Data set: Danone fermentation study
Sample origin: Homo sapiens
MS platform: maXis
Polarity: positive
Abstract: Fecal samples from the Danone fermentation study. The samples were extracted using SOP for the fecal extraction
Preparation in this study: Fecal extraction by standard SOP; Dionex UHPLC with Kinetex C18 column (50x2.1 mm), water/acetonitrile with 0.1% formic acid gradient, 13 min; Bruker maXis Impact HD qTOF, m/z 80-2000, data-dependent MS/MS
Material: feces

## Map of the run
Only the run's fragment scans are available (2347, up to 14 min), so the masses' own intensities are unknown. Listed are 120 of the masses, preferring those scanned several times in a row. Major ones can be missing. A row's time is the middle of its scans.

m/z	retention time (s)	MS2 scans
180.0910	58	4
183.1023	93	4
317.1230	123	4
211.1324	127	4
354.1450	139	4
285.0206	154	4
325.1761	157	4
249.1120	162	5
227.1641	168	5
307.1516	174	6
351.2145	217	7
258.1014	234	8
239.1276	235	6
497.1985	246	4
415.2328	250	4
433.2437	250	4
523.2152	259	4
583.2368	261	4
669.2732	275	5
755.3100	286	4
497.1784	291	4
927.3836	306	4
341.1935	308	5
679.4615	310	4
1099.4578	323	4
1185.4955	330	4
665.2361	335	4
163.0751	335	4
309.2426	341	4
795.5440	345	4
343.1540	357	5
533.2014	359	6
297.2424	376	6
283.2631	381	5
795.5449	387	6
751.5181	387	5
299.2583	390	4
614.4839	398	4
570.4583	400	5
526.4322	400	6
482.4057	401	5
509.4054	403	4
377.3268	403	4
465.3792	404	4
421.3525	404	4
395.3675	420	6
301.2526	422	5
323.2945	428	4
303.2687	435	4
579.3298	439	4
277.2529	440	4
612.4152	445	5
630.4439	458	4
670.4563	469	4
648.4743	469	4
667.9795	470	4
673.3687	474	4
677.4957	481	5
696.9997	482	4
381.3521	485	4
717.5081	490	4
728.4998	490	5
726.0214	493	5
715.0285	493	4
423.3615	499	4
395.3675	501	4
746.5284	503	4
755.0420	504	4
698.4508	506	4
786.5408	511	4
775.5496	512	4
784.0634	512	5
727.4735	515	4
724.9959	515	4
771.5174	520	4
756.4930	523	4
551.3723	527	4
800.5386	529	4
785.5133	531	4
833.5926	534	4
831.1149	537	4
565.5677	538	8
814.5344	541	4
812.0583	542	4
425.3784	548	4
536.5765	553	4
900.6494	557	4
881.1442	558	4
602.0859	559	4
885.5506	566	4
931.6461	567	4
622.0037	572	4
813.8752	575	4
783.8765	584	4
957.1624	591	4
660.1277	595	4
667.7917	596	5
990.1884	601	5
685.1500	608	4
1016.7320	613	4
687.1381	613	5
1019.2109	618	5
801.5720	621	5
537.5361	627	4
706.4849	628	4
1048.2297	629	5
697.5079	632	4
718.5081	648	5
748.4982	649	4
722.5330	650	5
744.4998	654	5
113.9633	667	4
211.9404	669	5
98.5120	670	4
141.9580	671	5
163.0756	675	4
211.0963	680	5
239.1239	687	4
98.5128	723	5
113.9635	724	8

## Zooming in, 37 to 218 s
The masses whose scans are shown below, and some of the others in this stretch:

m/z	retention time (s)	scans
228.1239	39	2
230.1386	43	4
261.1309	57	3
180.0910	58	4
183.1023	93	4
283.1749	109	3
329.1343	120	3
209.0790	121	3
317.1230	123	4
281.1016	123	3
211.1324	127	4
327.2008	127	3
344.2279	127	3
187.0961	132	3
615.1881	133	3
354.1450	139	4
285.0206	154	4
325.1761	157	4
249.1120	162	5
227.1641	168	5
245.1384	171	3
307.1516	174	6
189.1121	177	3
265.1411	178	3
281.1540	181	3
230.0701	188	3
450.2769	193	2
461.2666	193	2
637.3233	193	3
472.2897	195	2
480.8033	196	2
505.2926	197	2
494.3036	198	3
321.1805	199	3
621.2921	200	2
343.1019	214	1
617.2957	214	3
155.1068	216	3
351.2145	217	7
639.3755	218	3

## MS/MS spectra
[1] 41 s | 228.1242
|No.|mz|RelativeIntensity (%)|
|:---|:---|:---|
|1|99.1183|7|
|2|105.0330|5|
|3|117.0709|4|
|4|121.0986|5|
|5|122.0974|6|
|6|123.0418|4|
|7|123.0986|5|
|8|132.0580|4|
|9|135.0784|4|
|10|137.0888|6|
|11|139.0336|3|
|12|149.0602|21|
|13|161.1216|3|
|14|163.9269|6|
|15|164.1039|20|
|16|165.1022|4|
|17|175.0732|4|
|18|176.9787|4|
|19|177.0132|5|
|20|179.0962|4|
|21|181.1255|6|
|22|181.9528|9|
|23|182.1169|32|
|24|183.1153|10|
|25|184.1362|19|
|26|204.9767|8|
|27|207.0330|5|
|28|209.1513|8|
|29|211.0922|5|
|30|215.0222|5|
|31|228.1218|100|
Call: Composition C11H18NO4+; not identified further. A better scan would help confirm this.

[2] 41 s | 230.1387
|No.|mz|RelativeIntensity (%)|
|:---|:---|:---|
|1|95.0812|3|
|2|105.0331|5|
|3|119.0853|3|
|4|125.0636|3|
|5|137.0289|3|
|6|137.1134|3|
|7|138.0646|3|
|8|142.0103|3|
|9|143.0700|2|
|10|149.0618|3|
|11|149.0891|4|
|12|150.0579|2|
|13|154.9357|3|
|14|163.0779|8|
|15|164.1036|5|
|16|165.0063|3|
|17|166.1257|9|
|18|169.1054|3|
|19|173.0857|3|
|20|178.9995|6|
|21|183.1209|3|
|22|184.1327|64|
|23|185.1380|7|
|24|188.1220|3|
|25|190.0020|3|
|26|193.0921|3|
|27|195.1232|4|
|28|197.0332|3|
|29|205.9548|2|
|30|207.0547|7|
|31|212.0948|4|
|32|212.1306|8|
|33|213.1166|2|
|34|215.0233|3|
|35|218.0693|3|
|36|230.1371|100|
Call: C11H20NO4+; most likely C11H19NO4 as [M+H]+. No structure assigned. Class: Carboxylic acids and derivatives.
Peak assignments:
230.1371: precursor
184.1327: C10H18NO2+ (CH2O2 lost)
119.0853: C9H11+
105.0331: C7H5O+

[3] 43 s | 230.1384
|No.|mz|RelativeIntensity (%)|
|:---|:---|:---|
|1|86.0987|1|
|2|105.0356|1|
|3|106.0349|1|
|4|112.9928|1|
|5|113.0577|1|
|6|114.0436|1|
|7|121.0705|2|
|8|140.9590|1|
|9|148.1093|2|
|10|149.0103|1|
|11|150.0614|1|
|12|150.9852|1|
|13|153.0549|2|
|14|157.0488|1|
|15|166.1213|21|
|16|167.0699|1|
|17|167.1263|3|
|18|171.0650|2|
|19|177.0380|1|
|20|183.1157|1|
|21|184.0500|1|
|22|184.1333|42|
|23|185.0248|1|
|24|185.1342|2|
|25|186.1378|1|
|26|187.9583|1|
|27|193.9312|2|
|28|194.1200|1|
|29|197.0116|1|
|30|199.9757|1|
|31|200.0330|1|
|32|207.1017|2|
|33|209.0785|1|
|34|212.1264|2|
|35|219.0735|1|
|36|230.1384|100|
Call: C11H20NO4+; most likely C11H19NO4 as [M+H]+. No structure assigned. A better scan would help confirm this.
Peak assignments:
230.1384: precursor
184.1333: C10H18NO2+ (CH2O2 lost)
153.0549: C8H9O3+
Chance of each structure for C11H19NO4 [M+H]+:
1-(5-carboxypentyl)pyrrolidine-2-carboxylic acid, O=C(O)CCCCCN1CCCC1C(=O)O: 21%
CC(C)CC(C(=O)O)N1CCCC1C(=O)O: 12%
O=C(O)CCCC(NC1CCCC1)C(=O)O: 4%
C=CCCCNC(CCCC(=O)O)C(=O)O (in silico): 3%
not listed: 60%

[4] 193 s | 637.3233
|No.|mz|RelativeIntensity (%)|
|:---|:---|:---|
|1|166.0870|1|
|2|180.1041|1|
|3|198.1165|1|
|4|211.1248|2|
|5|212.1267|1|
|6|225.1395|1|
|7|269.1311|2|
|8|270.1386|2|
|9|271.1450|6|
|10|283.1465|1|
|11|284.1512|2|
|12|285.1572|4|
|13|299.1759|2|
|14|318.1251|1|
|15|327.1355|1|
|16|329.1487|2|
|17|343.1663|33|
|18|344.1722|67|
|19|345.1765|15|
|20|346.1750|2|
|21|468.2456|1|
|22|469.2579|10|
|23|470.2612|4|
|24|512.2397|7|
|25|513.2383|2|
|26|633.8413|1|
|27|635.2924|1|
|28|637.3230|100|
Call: Ion formula probably C34H45N4O8+. Another ion of the same compound would help confirm this.
Peak assignments:
637.3230: precursor
344.1722: C19H24N2O4+•
343.1663: C19H23N2O4+
271.1450: C16H19N2O2+

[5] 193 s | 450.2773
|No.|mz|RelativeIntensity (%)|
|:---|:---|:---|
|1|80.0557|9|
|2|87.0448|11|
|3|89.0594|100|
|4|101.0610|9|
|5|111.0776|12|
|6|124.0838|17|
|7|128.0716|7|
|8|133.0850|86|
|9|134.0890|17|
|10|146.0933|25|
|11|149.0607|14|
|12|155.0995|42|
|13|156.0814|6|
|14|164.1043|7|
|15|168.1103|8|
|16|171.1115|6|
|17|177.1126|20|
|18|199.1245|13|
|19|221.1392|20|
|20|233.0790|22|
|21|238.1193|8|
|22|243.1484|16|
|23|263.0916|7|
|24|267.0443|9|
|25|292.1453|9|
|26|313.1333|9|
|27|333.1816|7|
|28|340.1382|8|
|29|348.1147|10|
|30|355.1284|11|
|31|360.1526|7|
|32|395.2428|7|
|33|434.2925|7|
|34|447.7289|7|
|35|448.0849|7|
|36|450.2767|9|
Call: Low-mass fragments fit 156.0814 C11H10N+, 89.0594 C4H9O2+, 87.0448 C4H7O2+. Possible markers: 89.0594 (polyethylene glycol unit).

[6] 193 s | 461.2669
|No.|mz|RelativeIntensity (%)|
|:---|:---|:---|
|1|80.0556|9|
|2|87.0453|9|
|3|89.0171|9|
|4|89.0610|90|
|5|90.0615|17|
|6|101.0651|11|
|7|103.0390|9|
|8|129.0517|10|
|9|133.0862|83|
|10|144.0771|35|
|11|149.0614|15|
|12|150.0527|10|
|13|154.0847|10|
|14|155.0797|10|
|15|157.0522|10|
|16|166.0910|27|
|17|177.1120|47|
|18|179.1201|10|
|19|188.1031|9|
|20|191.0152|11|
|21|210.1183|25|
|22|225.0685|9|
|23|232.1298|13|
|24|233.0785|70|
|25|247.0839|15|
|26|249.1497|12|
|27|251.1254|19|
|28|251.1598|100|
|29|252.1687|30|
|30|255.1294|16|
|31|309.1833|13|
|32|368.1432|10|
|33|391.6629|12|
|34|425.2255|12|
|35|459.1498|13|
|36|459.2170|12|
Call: Ion formula probably C25H37N2O6+. A better scan would help confirm this.

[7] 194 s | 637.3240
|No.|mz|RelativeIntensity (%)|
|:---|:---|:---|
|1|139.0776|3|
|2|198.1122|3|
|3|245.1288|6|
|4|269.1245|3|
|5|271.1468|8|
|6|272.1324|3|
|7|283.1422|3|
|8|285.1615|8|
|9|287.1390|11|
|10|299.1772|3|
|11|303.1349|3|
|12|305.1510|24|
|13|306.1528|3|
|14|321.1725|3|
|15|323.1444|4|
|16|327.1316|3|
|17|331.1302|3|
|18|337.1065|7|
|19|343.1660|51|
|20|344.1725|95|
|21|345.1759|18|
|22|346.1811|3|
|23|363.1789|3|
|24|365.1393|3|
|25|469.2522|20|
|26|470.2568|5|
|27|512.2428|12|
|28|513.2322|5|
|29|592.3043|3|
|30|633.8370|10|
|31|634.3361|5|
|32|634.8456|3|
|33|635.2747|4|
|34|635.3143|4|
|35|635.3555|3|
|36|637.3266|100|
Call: Ion formula probably C34H45N4O8+. Another ion of the same compound would help confirm this.
Peak assignments:
637.3266: precursor
513.2322: C26H33N4O7+
512.2428: C32H34NO5+
469.2522: C23H37N2O8+
344.1725: C19H24N2O4+•
343.1660: C19H23N2O4+
287.1390: C16H19N2O3+
271.1468: C21H19+
245.1288: C14H17N2O2+

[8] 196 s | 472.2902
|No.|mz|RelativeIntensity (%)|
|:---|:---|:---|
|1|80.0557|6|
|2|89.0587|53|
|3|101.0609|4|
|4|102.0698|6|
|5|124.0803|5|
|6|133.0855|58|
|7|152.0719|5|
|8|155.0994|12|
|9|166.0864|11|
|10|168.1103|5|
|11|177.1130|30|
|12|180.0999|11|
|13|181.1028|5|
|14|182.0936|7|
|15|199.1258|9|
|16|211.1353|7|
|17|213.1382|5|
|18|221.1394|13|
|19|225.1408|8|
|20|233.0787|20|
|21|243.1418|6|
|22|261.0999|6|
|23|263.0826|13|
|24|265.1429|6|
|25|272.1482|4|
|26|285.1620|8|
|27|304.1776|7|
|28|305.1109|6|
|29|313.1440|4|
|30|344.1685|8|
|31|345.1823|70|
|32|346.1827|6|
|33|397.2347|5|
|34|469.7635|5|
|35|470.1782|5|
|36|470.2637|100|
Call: Ion formula probably C24H42NO8+. A better scan would help confirm this.

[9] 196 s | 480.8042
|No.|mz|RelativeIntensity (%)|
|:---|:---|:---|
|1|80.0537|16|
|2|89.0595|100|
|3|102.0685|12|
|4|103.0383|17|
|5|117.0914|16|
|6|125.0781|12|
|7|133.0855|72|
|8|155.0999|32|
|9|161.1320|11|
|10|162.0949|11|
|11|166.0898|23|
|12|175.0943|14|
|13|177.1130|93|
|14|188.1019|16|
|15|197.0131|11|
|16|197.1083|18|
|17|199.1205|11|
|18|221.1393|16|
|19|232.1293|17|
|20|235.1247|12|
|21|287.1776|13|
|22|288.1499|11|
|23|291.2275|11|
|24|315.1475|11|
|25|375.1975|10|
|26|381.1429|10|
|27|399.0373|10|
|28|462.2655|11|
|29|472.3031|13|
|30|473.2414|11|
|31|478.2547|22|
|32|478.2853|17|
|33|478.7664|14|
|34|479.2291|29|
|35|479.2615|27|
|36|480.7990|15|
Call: Low-mass fragments fit 161.1320 C12H17+, 117.0914 C6H13O2+, 103.0383 C4H7O3+, 89.0595 C4H9O2+. Possible markers: 89.0595 (polyethylene glycol unit).

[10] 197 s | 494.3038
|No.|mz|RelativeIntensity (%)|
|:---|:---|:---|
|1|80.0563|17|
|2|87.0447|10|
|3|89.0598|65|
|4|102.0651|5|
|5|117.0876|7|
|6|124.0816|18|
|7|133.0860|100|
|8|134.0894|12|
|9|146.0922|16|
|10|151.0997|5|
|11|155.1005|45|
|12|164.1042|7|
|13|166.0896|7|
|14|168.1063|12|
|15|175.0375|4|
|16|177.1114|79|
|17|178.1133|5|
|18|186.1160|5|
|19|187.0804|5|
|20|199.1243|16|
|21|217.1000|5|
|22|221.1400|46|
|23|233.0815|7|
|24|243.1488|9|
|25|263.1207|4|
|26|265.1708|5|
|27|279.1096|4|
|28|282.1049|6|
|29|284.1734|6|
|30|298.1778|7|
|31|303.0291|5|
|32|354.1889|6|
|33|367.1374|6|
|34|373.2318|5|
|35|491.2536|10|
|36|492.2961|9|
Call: Low-mass fragments fit 133.0860 C6H13O3+, 102.0651 C3H8N3O+, 89.0598 C4H9O2+, 87.0447 C4H7O2+. Possible markers: 133.0860 (polyethylene glycol unit), 89.0598 (polyethylene glycol unit).

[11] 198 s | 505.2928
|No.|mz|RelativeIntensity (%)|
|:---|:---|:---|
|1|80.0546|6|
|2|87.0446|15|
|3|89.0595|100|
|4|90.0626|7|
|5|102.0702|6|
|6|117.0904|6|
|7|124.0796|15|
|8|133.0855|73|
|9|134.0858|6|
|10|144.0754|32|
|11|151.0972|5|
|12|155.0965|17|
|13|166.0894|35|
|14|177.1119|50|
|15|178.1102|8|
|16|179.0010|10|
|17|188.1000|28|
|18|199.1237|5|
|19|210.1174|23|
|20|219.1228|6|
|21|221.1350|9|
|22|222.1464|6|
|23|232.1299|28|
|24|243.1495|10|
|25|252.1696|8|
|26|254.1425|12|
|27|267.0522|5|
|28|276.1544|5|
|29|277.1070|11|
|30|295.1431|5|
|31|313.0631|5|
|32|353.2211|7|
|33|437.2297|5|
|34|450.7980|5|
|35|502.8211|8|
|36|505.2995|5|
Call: Low-mass fragments fit 89.0595 C4H9O2+, 87.0446 C4H7O2+. Possible markers: 89.0595 (polyethylene glycol unit).

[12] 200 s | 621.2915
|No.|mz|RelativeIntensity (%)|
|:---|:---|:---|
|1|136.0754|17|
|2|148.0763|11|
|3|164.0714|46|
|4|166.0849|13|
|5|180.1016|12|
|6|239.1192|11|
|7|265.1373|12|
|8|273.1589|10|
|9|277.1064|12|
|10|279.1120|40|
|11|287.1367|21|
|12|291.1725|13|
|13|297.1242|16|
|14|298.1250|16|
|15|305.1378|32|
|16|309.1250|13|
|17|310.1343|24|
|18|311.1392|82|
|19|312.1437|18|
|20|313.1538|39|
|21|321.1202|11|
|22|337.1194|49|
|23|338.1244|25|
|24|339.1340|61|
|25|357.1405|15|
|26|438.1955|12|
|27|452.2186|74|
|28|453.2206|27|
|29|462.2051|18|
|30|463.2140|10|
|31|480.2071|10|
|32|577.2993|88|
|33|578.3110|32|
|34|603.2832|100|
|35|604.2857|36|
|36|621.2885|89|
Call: C33H41N4O8+; most likely C33H40N4O8 as [M+H]+. No structure assigned. Class: Tetrapyrroles and derivatives.
Peak assignments:
621.2885: precursor
603.2832: C33H39N4O7+ (H2O lost)
577.2993: C32H41N4O6+ (CO2 lost)
462.2051: C31H28NO3+
452.2186: C25H30N3O5+
438.1955: C28H26N2O3+•
357.1405: C14H21N4O7+
339.1340: C19H19N2O4+
338.1244: C16H20NO7+
337.1194: C19H17N2O4+
313.1538: C18H21N2O3+
311.1392: C18H19N2O3+
310.1343: C21H16N3+
309.1250: C21H15N3+•
298.1250: C9H20N3O8+
297.1242: C17H17N2O3+
287.1367: C13H21NO6+•
279.1120: C17H15N2O2+
273.1589: C16H21N2O2+
180.1016: C10H14NO2+
166.0849: C7H10N4O+•
148.0763: C9H10NO+
136.0754: C8H10NO+

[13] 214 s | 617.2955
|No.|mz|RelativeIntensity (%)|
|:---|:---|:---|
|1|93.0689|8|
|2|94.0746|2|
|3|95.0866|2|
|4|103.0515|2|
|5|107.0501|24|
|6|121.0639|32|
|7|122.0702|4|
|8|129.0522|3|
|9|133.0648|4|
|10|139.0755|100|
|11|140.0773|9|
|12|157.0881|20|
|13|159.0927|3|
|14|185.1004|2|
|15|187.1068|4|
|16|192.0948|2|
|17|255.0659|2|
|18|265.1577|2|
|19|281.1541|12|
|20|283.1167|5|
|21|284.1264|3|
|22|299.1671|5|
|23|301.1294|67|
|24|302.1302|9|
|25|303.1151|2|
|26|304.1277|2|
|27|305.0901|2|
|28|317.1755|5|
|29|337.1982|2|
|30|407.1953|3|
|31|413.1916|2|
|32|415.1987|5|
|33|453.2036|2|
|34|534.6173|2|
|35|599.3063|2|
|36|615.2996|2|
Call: Ion formula probably C33H45O11+.
Peak assignments:
317.1755: C19H25O4+
301.1294: C14H21O7+
283.1167: C14H19O6+
281.1541: C19H21O2+
139.0755: C8H11O2+
133.0648: C9H9O+
121.0639: C8H9O+
93.0689: C7H9+

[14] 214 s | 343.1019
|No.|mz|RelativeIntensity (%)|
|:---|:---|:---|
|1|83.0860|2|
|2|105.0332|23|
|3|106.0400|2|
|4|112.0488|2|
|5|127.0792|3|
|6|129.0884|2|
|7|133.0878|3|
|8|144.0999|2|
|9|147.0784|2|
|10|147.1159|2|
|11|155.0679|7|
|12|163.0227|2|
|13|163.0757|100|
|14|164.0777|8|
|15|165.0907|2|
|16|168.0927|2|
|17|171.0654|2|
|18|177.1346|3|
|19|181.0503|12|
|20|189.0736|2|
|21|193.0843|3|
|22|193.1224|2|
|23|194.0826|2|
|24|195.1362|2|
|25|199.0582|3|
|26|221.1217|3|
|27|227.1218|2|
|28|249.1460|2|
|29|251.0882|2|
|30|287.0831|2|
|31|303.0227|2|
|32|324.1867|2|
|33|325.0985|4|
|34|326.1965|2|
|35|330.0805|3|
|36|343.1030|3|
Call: Ion formula probably C15H19O9+. This spectrum alone may not be enough to confirm it.
Peak assignments:
343.1030: precursor
181.0503: C9H9O4+
163.0757: C10H11O2+
105.0332: C7H5O+
Chance of each structure for C15H20O10 [M+H-H2O]+:
COc1cc(C(=O)OCC2OC(O)C(O)C(O)C2O)cc(OC)c1O: 23%
Benzoic acid + 1O, 2MeO, O-Hex, COc1cc(C(=O)OC2OC(CO)C(O)C(O)C2O)cc(OC)c1O: 4%
not listed: 73%

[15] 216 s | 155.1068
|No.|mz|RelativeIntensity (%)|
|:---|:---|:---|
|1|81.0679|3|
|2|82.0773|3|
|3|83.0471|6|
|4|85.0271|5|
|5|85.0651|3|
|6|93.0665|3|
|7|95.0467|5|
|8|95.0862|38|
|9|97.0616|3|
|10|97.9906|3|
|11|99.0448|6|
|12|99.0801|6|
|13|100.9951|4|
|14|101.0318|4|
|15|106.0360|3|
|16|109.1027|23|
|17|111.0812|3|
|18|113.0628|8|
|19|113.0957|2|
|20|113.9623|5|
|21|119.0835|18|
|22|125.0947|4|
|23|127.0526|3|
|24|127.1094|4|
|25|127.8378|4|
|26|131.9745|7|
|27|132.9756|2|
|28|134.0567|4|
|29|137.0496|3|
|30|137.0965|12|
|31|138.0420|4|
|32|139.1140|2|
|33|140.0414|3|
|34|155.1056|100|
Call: Composition C9H15O2+; not identified further. A better scan would help confirm this.

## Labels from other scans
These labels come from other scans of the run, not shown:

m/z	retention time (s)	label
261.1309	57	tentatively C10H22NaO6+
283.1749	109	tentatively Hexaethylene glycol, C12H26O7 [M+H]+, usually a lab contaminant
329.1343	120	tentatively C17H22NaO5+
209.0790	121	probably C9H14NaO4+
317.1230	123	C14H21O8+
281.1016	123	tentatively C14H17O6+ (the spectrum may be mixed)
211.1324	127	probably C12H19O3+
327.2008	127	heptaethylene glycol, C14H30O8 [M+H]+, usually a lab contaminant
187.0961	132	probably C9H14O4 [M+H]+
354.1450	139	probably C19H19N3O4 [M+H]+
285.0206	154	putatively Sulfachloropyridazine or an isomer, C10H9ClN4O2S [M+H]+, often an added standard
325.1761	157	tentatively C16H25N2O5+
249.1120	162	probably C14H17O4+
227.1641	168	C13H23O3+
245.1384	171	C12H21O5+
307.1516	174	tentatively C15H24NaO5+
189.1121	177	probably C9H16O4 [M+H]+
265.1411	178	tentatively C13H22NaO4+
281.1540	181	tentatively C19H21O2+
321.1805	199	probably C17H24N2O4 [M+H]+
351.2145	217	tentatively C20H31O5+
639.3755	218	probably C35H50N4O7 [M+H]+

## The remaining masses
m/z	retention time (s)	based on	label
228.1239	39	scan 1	probably C11H18NO4+
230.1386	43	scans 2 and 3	probably C11H19NO4 [M+H]+
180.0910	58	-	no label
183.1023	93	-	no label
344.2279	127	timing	probably [M+NH4]+ of the molecule that gives 327.2008 (heptaethylene glycol), usually a lab contaminant
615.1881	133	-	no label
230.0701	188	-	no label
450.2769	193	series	probably a PEG-type polymer or detergent, in a series with steps of C2H4O
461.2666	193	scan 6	tentatively C25H37N2O6+
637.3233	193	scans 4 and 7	tentatively C34H45N4O8+
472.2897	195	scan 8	tentatively C24H42NO8+, in a PEG-type series, so probably a contaminant
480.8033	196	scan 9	no label
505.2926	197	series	probably a PEG-type polymer or detergent, in a series with steps of C2H4O
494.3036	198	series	probably a PEG-type polymer or detergent, in a series with steps of C2H4O
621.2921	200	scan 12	probably C33H40N4O8 [M+H]+
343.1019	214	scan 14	tentatively C15H19O9+
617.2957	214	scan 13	tentatively C33H45O11+
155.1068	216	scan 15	probably C9H15O2+

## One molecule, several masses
- At 127 s, 2 masses probably come from one molecule, heptaethylene glycol (C14H30O8), usually a lab contaminant: 327.2008 [M+H]+ and 344.2279 [M+NH4]+.